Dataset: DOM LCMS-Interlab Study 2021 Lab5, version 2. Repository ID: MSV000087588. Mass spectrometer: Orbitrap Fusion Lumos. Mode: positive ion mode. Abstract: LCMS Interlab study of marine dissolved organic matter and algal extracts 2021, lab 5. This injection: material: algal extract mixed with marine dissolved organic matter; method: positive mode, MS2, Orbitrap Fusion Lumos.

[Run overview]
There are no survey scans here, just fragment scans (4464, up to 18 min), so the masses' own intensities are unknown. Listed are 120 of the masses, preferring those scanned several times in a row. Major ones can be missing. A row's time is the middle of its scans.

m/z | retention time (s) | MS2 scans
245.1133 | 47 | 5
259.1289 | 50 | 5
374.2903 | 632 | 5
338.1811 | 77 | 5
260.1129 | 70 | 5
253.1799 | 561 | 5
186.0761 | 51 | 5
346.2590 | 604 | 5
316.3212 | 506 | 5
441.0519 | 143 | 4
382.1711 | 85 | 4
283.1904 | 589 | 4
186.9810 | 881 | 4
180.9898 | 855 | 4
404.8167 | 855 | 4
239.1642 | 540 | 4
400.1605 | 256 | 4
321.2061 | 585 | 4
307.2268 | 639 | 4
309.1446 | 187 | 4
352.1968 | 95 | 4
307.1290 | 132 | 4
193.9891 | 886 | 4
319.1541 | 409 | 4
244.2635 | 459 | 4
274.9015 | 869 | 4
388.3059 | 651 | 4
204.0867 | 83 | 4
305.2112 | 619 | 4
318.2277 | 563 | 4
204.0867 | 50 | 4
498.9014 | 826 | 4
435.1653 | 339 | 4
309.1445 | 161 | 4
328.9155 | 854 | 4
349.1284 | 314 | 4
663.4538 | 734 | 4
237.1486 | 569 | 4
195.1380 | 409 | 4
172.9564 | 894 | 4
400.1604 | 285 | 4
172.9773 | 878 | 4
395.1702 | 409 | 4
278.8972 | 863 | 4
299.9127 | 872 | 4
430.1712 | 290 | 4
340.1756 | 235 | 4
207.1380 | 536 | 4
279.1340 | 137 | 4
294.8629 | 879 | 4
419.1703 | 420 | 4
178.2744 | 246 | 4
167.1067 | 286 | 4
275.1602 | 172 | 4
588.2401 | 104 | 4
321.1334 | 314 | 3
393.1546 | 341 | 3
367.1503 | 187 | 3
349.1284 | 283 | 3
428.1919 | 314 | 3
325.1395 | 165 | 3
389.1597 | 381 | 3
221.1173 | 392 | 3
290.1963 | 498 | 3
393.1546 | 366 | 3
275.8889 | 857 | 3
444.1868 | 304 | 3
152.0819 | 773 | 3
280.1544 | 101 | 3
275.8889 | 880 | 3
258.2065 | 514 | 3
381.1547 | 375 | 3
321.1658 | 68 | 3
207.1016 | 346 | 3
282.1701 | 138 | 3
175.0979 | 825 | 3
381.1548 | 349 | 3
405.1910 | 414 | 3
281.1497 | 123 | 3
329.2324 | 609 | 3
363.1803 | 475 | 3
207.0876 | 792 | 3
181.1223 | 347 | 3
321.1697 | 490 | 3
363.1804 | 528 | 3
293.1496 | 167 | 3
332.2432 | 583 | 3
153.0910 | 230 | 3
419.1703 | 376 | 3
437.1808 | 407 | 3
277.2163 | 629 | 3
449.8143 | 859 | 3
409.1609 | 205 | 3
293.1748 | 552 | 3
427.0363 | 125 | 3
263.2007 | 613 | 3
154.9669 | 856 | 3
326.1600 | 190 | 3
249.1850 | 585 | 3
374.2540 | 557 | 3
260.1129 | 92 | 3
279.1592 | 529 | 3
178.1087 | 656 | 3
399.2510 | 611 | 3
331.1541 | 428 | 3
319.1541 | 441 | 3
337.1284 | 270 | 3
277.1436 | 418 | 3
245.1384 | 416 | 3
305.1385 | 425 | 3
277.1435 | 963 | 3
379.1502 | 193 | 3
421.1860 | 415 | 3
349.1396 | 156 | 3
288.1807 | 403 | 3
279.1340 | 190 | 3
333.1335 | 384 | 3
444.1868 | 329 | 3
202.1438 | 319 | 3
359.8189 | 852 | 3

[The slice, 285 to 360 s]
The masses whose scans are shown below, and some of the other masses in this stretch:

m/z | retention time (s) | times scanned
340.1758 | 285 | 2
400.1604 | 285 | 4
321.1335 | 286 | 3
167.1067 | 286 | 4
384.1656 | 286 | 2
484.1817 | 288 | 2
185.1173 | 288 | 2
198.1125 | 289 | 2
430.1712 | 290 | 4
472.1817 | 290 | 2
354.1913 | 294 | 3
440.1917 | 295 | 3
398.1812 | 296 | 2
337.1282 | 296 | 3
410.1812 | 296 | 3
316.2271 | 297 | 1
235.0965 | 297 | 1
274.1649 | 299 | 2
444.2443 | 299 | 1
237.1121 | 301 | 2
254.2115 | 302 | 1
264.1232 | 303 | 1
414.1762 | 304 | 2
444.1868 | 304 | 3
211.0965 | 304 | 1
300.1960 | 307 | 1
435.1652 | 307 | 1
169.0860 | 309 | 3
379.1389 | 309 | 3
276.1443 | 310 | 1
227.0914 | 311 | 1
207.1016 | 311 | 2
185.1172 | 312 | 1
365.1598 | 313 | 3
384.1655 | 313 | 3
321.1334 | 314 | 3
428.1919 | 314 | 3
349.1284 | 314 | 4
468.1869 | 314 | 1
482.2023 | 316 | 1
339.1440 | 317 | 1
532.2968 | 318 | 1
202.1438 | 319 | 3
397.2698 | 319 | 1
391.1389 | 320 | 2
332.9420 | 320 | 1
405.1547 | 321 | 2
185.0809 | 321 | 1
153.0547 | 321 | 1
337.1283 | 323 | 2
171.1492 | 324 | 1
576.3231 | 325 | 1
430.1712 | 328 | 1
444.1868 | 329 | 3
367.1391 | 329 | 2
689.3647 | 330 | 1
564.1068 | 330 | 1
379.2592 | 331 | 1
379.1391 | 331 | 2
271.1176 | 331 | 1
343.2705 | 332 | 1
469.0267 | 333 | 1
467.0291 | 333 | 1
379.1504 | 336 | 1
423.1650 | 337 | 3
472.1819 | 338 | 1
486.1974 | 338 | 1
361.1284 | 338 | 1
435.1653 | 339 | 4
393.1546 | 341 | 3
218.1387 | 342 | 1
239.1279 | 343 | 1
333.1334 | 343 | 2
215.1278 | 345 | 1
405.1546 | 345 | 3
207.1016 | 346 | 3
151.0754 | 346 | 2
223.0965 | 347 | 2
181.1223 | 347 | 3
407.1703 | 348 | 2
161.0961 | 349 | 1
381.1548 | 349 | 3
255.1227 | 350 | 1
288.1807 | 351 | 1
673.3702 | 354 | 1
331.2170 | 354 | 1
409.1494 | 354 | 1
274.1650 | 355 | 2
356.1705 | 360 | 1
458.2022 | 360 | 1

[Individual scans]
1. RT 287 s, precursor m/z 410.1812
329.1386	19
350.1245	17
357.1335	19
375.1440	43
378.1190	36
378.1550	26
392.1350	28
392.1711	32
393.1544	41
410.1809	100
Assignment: The ion is C20H28NO8+. (p = 0.97).
Fragment ions:
329.1386: C19H21O5+
357.1335: C20H21O6+ loss of 2 H2O + NH3
375.1440: C20H23O7+ loss of H2O + NH3
378.1550: C19H24NO7+ loss of CH4O
393.1544: C20H25O8+ loss of NH3
410.1809: C20H28NO8+ (precursor)

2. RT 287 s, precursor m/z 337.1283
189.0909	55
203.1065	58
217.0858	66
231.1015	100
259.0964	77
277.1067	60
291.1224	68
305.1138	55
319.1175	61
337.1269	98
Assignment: The ion is C17H21O7+. (p = 0.99).
Fragment ions:
189.0909: C12H13O2+
203.1065: C13H15O2+
217.0858: C13H13O3+
231.1015: C14H15O3+
259.0964: C15H15O4+ loss of C2H6O3
277.1067: C15H17O5+ loss of C2H4O2
291.1224: C16H19O5+ loss of CH2O2
319.1175: C17H19O6+ loss of H2O
337.1269: C17H21O7+ (precursor)

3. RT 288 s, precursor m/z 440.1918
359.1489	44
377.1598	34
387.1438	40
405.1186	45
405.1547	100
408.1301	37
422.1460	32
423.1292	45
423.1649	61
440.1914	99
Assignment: The ion is C21H30NO9+. (p = 0.97).
Fragment ions:
359.1489: C20H23O6+
377.1598: C20H25O7+ loss of CH5NO2
387.1438: C21H23O7+ loss of 2 H2O + NH3
405.1547: C21H25O8+ loss of H2O + NH3
423.1649: C21H27O9+ loss of NH3
440.1914: C21H30NO9+ (precursor)

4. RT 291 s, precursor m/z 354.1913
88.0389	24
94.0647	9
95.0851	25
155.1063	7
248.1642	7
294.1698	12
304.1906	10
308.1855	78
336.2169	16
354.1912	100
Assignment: The ion is C18H28NO6+. (p = 0.99). Class: Carboxylic acids and derivatives.
Fragment ions:
88.0389: C3H6NO2+
94.0647: C6H8N+
95.0851: C7H11+
155.1063: C9H15O2+
248.1642: C15H22NO2+
294.1698: C16H24NO4+ loss of C2H4O2
308.1855: C17H26NO4+ loss of CH2O2
354.1912: C18H28NO6+ (precursor)

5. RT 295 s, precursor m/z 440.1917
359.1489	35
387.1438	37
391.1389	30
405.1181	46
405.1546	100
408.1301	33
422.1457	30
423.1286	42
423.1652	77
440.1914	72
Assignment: The ion is C21H30NO9+. (p = 0.97).
Fragment ions:
359.1489: C20H23O6+
387.1438: C21H23O7+ loss of 2 H2O + NH3
391.1389: C20H23O8+
405.1546: C21H25O8+ loss of H2O + NH3
423.1652: C21H27O9+ loss of NH3
440.1914: C21H30NO9+ (precursor)

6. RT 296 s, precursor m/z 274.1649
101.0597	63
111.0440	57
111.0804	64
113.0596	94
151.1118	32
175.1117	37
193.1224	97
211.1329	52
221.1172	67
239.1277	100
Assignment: The ion is C13H24NO5+. (p = 1.00).
Fragment ions:
101.0597: C5H9O2+
111.0440: C6H7O2+
111.0804: C7H11O+
113.0596: C6H9O2+
151.1118: C10H15O+
175.1117: C12H15O+
193.1224: C12H17O2+
211.1329: C12H19O3+ loss of CH5NO2
221.1172: C13H17O3+ loss of 2 H2O + NH3
239.1277: C13H19O4+ loss of H2O + NH3

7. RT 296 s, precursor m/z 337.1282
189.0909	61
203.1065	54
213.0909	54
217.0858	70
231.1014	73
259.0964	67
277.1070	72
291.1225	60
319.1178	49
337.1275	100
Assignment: The ion is C17H21O7+. (p = 0.99).
Fragment ions:
189.0909: C12H13O2+
203.1065: C13H15O2+
213.0909: C14H13O2+
217.0858: C13H13O3+
231.1014: C14H15O3+
259.0964: C15H15O4+ loss of C2H6O3
277.1070: C15H17O5+ loss of C2H4O2
291.1225: C16H19O5+ loss of CH2O2
319.1178: C17H19O6+ loss of H2O
337.1275: C17H21O7+ (precursor)

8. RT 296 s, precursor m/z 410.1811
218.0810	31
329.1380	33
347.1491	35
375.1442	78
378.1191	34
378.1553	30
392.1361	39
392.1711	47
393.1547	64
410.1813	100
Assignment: The ion is C20H28NO8+. (p = 0.97).
Fragment ions:
218.0810: C12H12NO3+
329.1380: C19H21O5+
347.1491: C19H23O6+ loss of CH5NO2
375.1442: C20H23O7+ loss of H2O + NH3
378.1553: C19H24NO7+ loss of CH4O
393.1547: C20H25O8+ loss of NH3
410.1813: C20H28NO8+ (precursor)

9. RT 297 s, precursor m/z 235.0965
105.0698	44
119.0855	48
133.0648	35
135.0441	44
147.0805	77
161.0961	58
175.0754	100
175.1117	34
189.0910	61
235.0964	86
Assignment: The ion is C13H15O4+. (p = 0.99).
Fragment ions:
105.0698: C8H9+
119.0855: C9H11+
133.0648: C9H9O+
135.0441: C8H7O2+
147.0805: C10H11O+ loss of C3H4O3
161.0961: C11H13O+ loss of C2H2O3
175.0754: C11H11O2+ loss of C2H4O2
189.0910: C12H13O2+ loss of CH2O2
235.0964: C13H15O4+ (precursor)

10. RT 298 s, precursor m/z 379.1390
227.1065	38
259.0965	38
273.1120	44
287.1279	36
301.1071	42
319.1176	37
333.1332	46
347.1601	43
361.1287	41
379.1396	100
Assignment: The ion is C19H23O8+. (p = 1.00).
Fragment ions:
227.1065: C15H15O2+
259.0965: C15H15O4+
273.1120: C16H17O4+
287.1279: C17H19O4+ loss of C2H4O4
301.1071: C17H17O5+ loss of C2H6O3
319.1176: C17H19O6+ loss of C2H4O2
333.1332: C18H21O6+ loss of CH2O2
361.1287: C19H21O7+ loss of H2O
379.1396: C19H23O8+ (precursor)

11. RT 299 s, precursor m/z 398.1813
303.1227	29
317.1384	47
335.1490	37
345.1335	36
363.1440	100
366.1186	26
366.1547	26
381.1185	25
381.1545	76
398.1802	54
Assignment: The ion is C19H28NO8+. (p = 1.00).
Fragment ions:
303.1227: C17H19O5+
317.1384: C18H21O5+
335.1490: C18H23O6+ loss of CH5NO2
345.1335: C19H21O6+ loss of 2 H2O + NH3
363.1440: C19H23O7+ loss of H2O + NH3
366.1547: C18H24NO7+ loss of CH4O
381.1545: C19H25O8+ loss of NH3
398.1802: C19H28NO8+ (precursor)

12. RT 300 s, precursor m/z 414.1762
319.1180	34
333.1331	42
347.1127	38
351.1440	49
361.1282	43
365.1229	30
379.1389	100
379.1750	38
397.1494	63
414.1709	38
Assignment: The ion is C19H28NO9+. (p = 1.00).
Fragment ions:
319.1180: C17H19O6+
333.1331: C18H21O6+
347.1127: C18H19O7+
351.1440: C18H23O7+ loss of CH5NO2
361.1282: C19H21O7+ loss of 2 H2O + NH3
365.1229: C18H21O8+
379.1389: C19H23O8+ loss of H2O + NH3
397.1494: C19H25O9+ loss of NH3
414.1709: C19H28NO9+ (precursor)

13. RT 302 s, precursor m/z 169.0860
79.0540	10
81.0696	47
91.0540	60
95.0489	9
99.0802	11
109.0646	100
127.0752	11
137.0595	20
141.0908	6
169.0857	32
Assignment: The ion is C9H13O3+. (p = 1.00).
Fragment ions:
79.0540: C6H7+ loss of C3H6O3
81.0696: C6H9+ loss of C3H4O3
91.0540: C7H7+ loss of C2H6O3
95.0489: C6H7O+ loss of C3H6O2
99.0802: C6H11O+ loss of C3H2O2
109.0646: C7H9O+ loss of C2H4O2
127.0752: C7H11O2+ loss of C2H2O
137.0595: C8H9O2+ loss of CH4O
141.0908: C8H13O2+ loss of CO
169.0857: C9H13O3+ (precursor)

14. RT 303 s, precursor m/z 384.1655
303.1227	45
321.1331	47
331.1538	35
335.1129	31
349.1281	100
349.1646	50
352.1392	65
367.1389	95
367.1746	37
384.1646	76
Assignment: The ion is C18H26NO8+. (p = 1.00).
Fragment ions:
303.1227: C17H19O5+
321.1331: C17H21O6+ loss of CH5NO2
335.1129: C17H19O7+
349.1281: C18H21O7+ loss of H2O + NH3
352.1392: C17H22NO7+ loss of CH4O
367.1389: C18H23O8+ loss of NH3
384.1646: C18H26NO8+ (precursor)

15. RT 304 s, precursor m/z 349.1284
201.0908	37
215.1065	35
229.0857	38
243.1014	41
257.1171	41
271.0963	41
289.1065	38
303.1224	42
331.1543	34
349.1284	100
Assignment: The ion is C18H21O7+. (p = 1.00).
Fragment ions:
201.0908: C13H13O2+
215.1065: C14H15O2+
229.0857: C14H13O3+
243.1014: C15H15O3+
257.1171: C16H17O3+ loss of C2H4O4
271.0963: C16H15O4+ loss of C2H6O3
289.1065: C16H17O5+ loss of C2H4O2
303.1224: C17H19O5+ loss of CH2O2
349.1284: C18H21O7+ (precursor)

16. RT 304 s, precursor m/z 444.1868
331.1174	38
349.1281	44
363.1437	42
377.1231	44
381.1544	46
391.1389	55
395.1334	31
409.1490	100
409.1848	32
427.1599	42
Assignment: C20H30NO10+; most likely C20H26O10 as [M+NH4]+. No structure assigned. (p = 0.98).
Fragment ions:
331.1174: C18H19O6+
349.1281: C18H21O7+
363.1437: C19H23O7+
377.1231: C19H21O8+
381.1544: C19H25O8+ loss of CH5NO2
391.1389: C20H23O8+ loss of 2 H2O + NH3
395.1334: C19H23O9+
409.1490: C20H25O9+ loss of H2O + NH3
427.1599: C20H27O10+ loss of NH3

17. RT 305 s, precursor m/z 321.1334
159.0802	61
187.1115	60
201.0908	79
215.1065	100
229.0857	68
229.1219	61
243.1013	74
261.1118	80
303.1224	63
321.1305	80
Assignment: The ion is C17H21O6+. (p = 1.00).
Fragment ions:
159.0802: C11H11O+
187.1115: C13H15O+
201.0908: C13H13O2+
215.1065: C14H15O2+
229.0857: C14H13O3+ loss of C3H8O3
229.1219: C15H17O2+ loss of C2H4O4
243.1013: C15H15O3+ loss of C2H6O3
261.1118: C15H17O4+ loss of C2H4O2
303.1224: C17H19O5+ loss of H2O
321.1305: C17H21O6+ (precursor)

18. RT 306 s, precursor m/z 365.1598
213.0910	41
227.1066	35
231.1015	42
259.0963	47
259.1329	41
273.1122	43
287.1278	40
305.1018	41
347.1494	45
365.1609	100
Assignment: C19H25O7+; most likely C19H24O7 as [M+H]+. No structure assigned. (p = 0.92).
Fragment ions:
213.0910: C14H13O2+
227.1066: C15H15O2+
231.1015: C14H15O3+
259.0963: C15H15O4+
259.1329: C16H19O3+
273.1122: C16H17O4+ loss of C3H8O3
287.1278: C17H19O4+ loss of C2H6O3
305.1018: C16H17O6+ loss of C3H8O
347.1494: C19H23O6+ loss of H2O
365.1609: C19H25O7+ (precursor)

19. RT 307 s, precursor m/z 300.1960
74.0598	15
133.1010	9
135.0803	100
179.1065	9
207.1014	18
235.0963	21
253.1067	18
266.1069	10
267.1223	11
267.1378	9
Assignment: C19H26NO2+; most likely C19H25NO2 as [M+H]+. No structure assigned. (p = 0.96).
Fragment ions:
74.0598: C3H8NO+
133.1010: C10H13+
135.0803: C9H11O+
179.1065: C11H15O2+

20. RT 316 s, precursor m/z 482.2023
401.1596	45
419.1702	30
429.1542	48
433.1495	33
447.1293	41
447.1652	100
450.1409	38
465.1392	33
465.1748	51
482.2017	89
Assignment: The ion is C23H32NO10+. (p = 0.99).
Fragment ions:
401.1596: C22H25O7+
419.1702: C22H27O8+ loss of CH5NO2
429.1542: C23H25O8+ loss of 2 H2O + NH3
433.1495: C22H25O9+
447.1652: C23H27O9+ loss of H2O + NH3
465.1748: C23H29O10+ loss of NH3
482.2017: C23H32NO10+ (precursor)

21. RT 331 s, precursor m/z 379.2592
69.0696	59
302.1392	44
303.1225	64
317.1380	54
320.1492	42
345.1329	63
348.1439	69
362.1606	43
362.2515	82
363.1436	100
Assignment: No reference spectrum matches. No confident formula. Fragments with one fitting formula: 69.0696 C5H9+.

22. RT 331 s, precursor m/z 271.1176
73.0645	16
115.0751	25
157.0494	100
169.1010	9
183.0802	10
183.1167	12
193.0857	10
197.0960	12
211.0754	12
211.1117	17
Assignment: C13H19O6+; most likely C13H18O6 as [M+H]+. No structure assigned. (p = 0.83).
Fragment ions:
73.0645: C4H9O+
115.0751: C6H11O2+
157.0494: C7H9O4+
193.0857: C11H13O3+ loss of C2H6O3

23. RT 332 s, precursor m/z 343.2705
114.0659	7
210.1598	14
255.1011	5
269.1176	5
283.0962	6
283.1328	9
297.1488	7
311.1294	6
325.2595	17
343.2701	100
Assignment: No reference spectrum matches. No confident formula. Mass differences fit H2O to 325.2595. Fragments with one fitting formula: 114.0659 C4H8N3O+.

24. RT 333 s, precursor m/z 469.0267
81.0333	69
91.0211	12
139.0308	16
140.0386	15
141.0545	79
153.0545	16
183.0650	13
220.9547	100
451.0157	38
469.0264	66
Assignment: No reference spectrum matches. No confident formula. Mass differences fit H2O to 451.0157. Fragments with one fitting formula: 153.0545 C8H9O3+, 141.0545 C7H9O3+, 81.0333 C5H5O+.

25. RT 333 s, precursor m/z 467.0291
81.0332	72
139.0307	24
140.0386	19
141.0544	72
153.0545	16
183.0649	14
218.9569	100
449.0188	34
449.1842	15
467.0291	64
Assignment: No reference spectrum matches. No confident formula. Mass differences fit H2O to 449.0188. Fragments with one fitting formula: 153.0545 C8H9O3+, 141.0544 C7H9O3+, 81.0332 C5H5O+.

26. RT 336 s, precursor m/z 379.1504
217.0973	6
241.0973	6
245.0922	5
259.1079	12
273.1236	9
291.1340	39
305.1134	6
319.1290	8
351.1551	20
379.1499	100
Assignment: Ion formula probably C18H23N2O7+. (p = 0.89).
Fragment ions:
217.0973: C12H13N2O2+
241.0973: C14H13N2O2+
245.0922: C13H13N2O3+
259.1079: C14H15N2O3+
273.1236: C15H17N2O3+
291.1340: C15H19N2O4+ loss of C3H4O3
305.1134: C15H17N2O5+ loss of C3H6O2
319.1290: C16H19N2O5+ loss of C2H4O2
351.1551: C17H23N2O6+ loss of CO
379.1499: C18H23N2O7+ (precursor)

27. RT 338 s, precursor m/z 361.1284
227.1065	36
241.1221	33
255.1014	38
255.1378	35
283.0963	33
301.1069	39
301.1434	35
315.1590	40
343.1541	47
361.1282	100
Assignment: The ion is C19H21O7+. (p = 0.96).
Fragment ions:
227.1065: C15H15O2+
241.1221: C16H17O2+
255.1014: C16H15O3+
255.1378: C17H19O2+
283.0963: C17H15O4+ loss of C2H6O3
301.1069: C17H17O5+ loss of C2H4O2
361.1282: C19H21O7+ (precursor)

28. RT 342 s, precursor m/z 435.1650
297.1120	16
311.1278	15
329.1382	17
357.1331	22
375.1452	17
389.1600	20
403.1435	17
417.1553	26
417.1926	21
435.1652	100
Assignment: The ion is C22H27O9+. (p = 0.99).
Fragment ions:
297.1120: C18H17O4+
311.1278: C19H19O4+
329.1382: C19H21O5+
357.1331: C20H21O6+ loss of C2H6O3
389.1600: C21H25O7+ loss of CH2O2
435.1652: C22H27O9+ (precursor)

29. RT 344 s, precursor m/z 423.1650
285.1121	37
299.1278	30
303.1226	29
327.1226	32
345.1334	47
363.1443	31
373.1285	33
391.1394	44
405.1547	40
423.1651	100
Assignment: C21H27O9+; most likely C21H26O9 as [M+H]+. No structure assigned. (p = 0.90).
Fragment ions:
285.1121: C17H17O4+
299.1278: C18H19O4+
303.1226: C17H19O5+
327.1226: C19H19O5+
345.1334: C19H21O6+ loss of C2H6O3
363.1443: C19H23O7+ loss of C2H4O2
373.1285: C20H21O7+
405.1547: C21H25O8+ loss of H2O
423.1651: C21H27O9+ (precursor)

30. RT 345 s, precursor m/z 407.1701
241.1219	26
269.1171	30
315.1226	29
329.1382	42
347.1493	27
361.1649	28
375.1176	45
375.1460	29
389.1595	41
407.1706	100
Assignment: C21H27O8+; most likely C21H26O8 as [M+H]+. No structure assigned. (p = 0.88).
Fragment ions:
241.1219: C16H17O2+
269.1171: C17H17O3+
315.1226: C18H19O5+ loss of C3H8O3
329.1382: C19H21O5+ loss of C2H6O3
347.1493: C19H23O6+ loss of C2H4O2
361.1649: C20H25O6+ loss of CH2O2
389.1595: C21H25O7+ loss of H2O
407.1706: C21H27O8+ (precursor)

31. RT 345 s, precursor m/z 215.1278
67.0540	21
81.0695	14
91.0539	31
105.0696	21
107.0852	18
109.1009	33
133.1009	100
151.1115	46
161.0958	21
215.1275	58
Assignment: Tentatively the lipid FA 11:2;O2 (C11H18O4, [M+H]+). (p = 0.59).
Fragment ions:
67.0540: C5H7+
81.0695: C6H9+
91.0539: C7H7+
105.0696: C8H9+
107.0852: C8H11+
109.1009: C8H13+
133.1009: C10H13+
151.1115: C10H15O+ loss of CH2O2 + H2O
161.0958: C11H13O+ loss of 3 H2O
215.1275: C11H19O4+ (precursor)

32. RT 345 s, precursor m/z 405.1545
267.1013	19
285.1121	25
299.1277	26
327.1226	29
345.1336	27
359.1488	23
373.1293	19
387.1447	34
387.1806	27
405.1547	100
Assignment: The ion is C21H25O8+. (p = 1.00).
Fragment ions:
267.1013: C17H15O3+
285.1121: C17H17O4+
299.1277: C18H19O4+
327.1226: C19H19O5+ loss of C2H6O3
345.1336: C19H21O6+ loss of C2H4O2
359.1488: C20H23O6+ loss of CH2O2
405.1547: C21H25O8+ (precursor)

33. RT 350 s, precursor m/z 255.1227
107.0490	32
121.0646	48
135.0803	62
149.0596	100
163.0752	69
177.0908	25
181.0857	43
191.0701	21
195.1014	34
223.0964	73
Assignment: C13H19O5+; most likely C13H18O5 as [M+H]+. No structure assigned. (p = 0.85).
Fragment ions:
107.0490: C7H7O+
121.0646: C8H9O+
135.0803: C9H11O+
149.0596: C9H9O2+
163.0752: C10H11O2+ loss of C3H8O3
177.0908: C11H13O2+ loss of C2H6O3
181.0857: C10H13O3+ loss of C3H6O2
191.0701: C11H11O3+
195.1014: C11H15O3+ loss of C2H4O2
223.0964: C12H15O4+ loss of CH4O

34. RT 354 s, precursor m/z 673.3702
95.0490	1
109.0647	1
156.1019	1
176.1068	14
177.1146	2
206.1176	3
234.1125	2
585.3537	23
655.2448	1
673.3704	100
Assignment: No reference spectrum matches. Candidate ion formulas, none certain: C36H53N2O10+, score 0.10.

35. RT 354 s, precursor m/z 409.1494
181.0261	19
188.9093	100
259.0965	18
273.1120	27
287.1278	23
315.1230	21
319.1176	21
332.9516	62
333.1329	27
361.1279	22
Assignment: C20H25O9+; most likely C20H24O9 as [M+H]+. No structure assigned. (p = 0.78).
Fragment ions:
259.0965: C15H15O4+
273.1120: C16H17O4+
287.1278: C17H19O4+
315.1230: C18H19O5+ loss of C2H6O4
319.1176: C17H19O6+ loss of C3H6O3
333.1329: C18H21O6+ loss of C2H4O3
361.1279: C19H21O7+ loss of CH4O2

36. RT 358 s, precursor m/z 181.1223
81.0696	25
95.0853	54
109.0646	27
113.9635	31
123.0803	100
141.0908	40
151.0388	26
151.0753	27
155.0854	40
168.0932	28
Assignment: The ion is C11H17O2+. (p = 0.97).
Fragment ions:
81.0696: C6H9+
95.0853: C7H11+ loss of C4H6O2
109.0646: C7H9O+ loss of C4H8O
123.0803: C8H11O+ loss of C3H6O
141.0908: C8H13O2+ loss of C3H4
151.0753: C9H11O2+ loss of C2H6

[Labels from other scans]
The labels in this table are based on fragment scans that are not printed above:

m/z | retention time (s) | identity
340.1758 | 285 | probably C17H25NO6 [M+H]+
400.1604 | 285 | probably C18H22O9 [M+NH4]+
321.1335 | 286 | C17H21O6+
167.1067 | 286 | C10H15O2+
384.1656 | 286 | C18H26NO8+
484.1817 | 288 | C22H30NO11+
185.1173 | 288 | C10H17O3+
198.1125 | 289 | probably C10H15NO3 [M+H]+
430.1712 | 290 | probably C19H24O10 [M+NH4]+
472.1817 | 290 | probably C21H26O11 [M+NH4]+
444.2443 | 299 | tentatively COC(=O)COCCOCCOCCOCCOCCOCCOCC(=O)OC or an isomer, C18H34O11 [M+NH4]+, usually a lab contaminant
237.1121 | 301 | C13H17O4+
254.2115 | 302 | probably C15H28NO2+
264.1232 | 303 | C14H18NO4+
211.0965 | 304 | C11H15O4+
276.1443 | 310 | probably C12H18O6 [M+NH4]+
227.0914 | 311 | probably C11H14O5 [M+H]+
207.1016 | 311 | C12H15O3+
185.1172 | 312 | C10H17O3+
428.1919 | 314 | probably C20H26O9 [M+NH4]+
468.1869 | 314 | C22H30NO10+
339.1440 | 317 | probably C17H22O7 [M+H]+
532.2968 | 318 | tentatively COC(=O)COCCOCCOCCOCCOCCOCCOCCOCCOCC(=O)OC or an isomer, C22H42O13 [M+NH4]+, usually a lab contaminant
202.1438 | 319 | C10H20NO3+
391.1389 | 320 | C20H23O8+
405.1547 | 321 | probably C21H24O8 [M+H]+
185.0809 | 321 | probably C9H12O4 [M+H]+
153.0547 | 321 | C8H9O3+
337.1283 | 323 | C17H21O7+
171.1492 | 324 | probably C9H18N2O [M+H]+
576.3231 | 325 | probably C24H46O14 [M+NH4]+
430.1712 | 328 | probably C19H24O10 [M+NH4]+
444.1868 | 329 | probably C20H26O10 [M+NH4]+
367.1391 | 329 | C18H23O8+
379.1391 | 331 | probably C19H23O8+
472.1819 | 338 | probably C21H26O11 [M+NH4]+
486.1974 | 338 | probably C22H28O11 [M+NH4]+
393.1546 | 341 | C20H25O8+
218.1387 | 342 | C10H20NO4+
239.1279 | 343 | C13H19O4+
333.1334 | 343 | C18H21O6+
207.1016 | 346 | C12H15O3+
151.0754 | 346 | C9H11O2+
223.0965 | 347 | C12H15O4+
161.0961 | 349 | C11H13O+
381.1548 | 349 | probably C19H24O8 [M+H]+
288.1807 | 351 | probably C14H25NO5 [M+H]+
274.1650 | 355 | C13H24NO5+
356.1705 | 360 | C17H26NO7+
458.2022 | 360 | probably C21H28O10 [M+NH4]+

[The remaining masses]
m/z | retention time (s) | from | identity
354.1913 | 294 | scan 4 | C18H28NO6+
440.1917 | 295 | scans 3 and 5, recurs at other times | C21H30NO9+ (perhaps background, or a peak's tail)
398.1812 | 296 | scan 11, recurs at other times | C19H28NO8+ (perhaps background, or a peak's tail)
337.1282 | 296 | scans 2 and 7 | C17H21O7+
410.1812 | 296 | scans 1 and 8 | C20H28NO8+
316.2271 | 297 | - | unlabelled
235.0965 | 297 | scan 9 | C13H15O4+
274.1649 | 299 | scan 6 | C13H24NO5+
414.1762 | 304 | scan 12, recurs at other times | C19H28NO9+ (perhaps background, or a peak's tail)
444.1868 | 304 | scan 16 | probably C20H26O10 [M+NH4]+
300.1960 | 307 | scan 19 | probably C19H25NO2 [M+H]+
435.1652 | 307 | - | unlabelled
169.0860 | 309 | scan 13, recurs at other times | C9H13O3+ (perhaps background, or a peak's tail)
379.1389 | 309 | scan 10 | C19H23O8+
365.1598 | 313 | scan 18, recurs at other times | probably C19H24O7 [M+H]+ (perhaps background, or a peak's tail)
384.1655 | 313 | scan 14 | C18H26NO8+
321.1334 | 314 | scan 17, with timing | probably [M+H-H2O]+ of the molecule that gives 339.1440 (C17H22O7)
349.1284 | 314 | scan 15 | C18H21O7+
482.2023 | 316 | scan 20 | C23H32NO10+
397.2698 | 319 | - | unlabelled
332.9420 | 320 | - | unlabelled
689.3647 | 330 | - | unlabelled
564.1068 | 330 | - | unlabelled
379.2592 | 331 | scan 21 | unlabelled
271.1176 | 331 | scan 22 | probably C13H18O6 [M+H]+
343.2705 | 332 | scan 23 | unlabelled
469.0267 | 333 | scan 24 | unlabelled
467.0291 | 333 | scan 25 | unlabelled
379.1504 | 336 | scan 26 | tentatively C18H23N2O7+
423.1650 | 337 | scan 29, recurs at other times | probably C21H26O9 [M+H]+ (perhaps background, or a peak's tail)
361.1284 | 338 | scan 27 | C19H21O7+
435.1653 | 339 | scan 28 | C22H27O9+
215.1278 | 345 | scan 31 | tentatively FA 11:2;O2, C11H18O4 [M+H]+
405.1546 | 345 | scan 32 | C21H25O8+
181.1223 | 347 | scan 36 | C11H17O2+
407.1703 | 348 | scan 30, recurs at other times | probably C21H26O8 [M+H]+ (perhaps background, or a peak's tail)
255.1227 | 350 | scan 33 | probably C13H18O5 [M+H]+
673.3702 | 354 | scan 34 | unlabelled
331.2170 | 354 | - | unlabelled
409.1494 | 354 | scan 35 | probably C20H24O9 [M+H]+

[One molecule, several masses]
- At 317 s, 2 masses probably come from one molecule, C17H22O7: 339.1440 [M+H]+ and 321.1334 [M+H-H2O]+.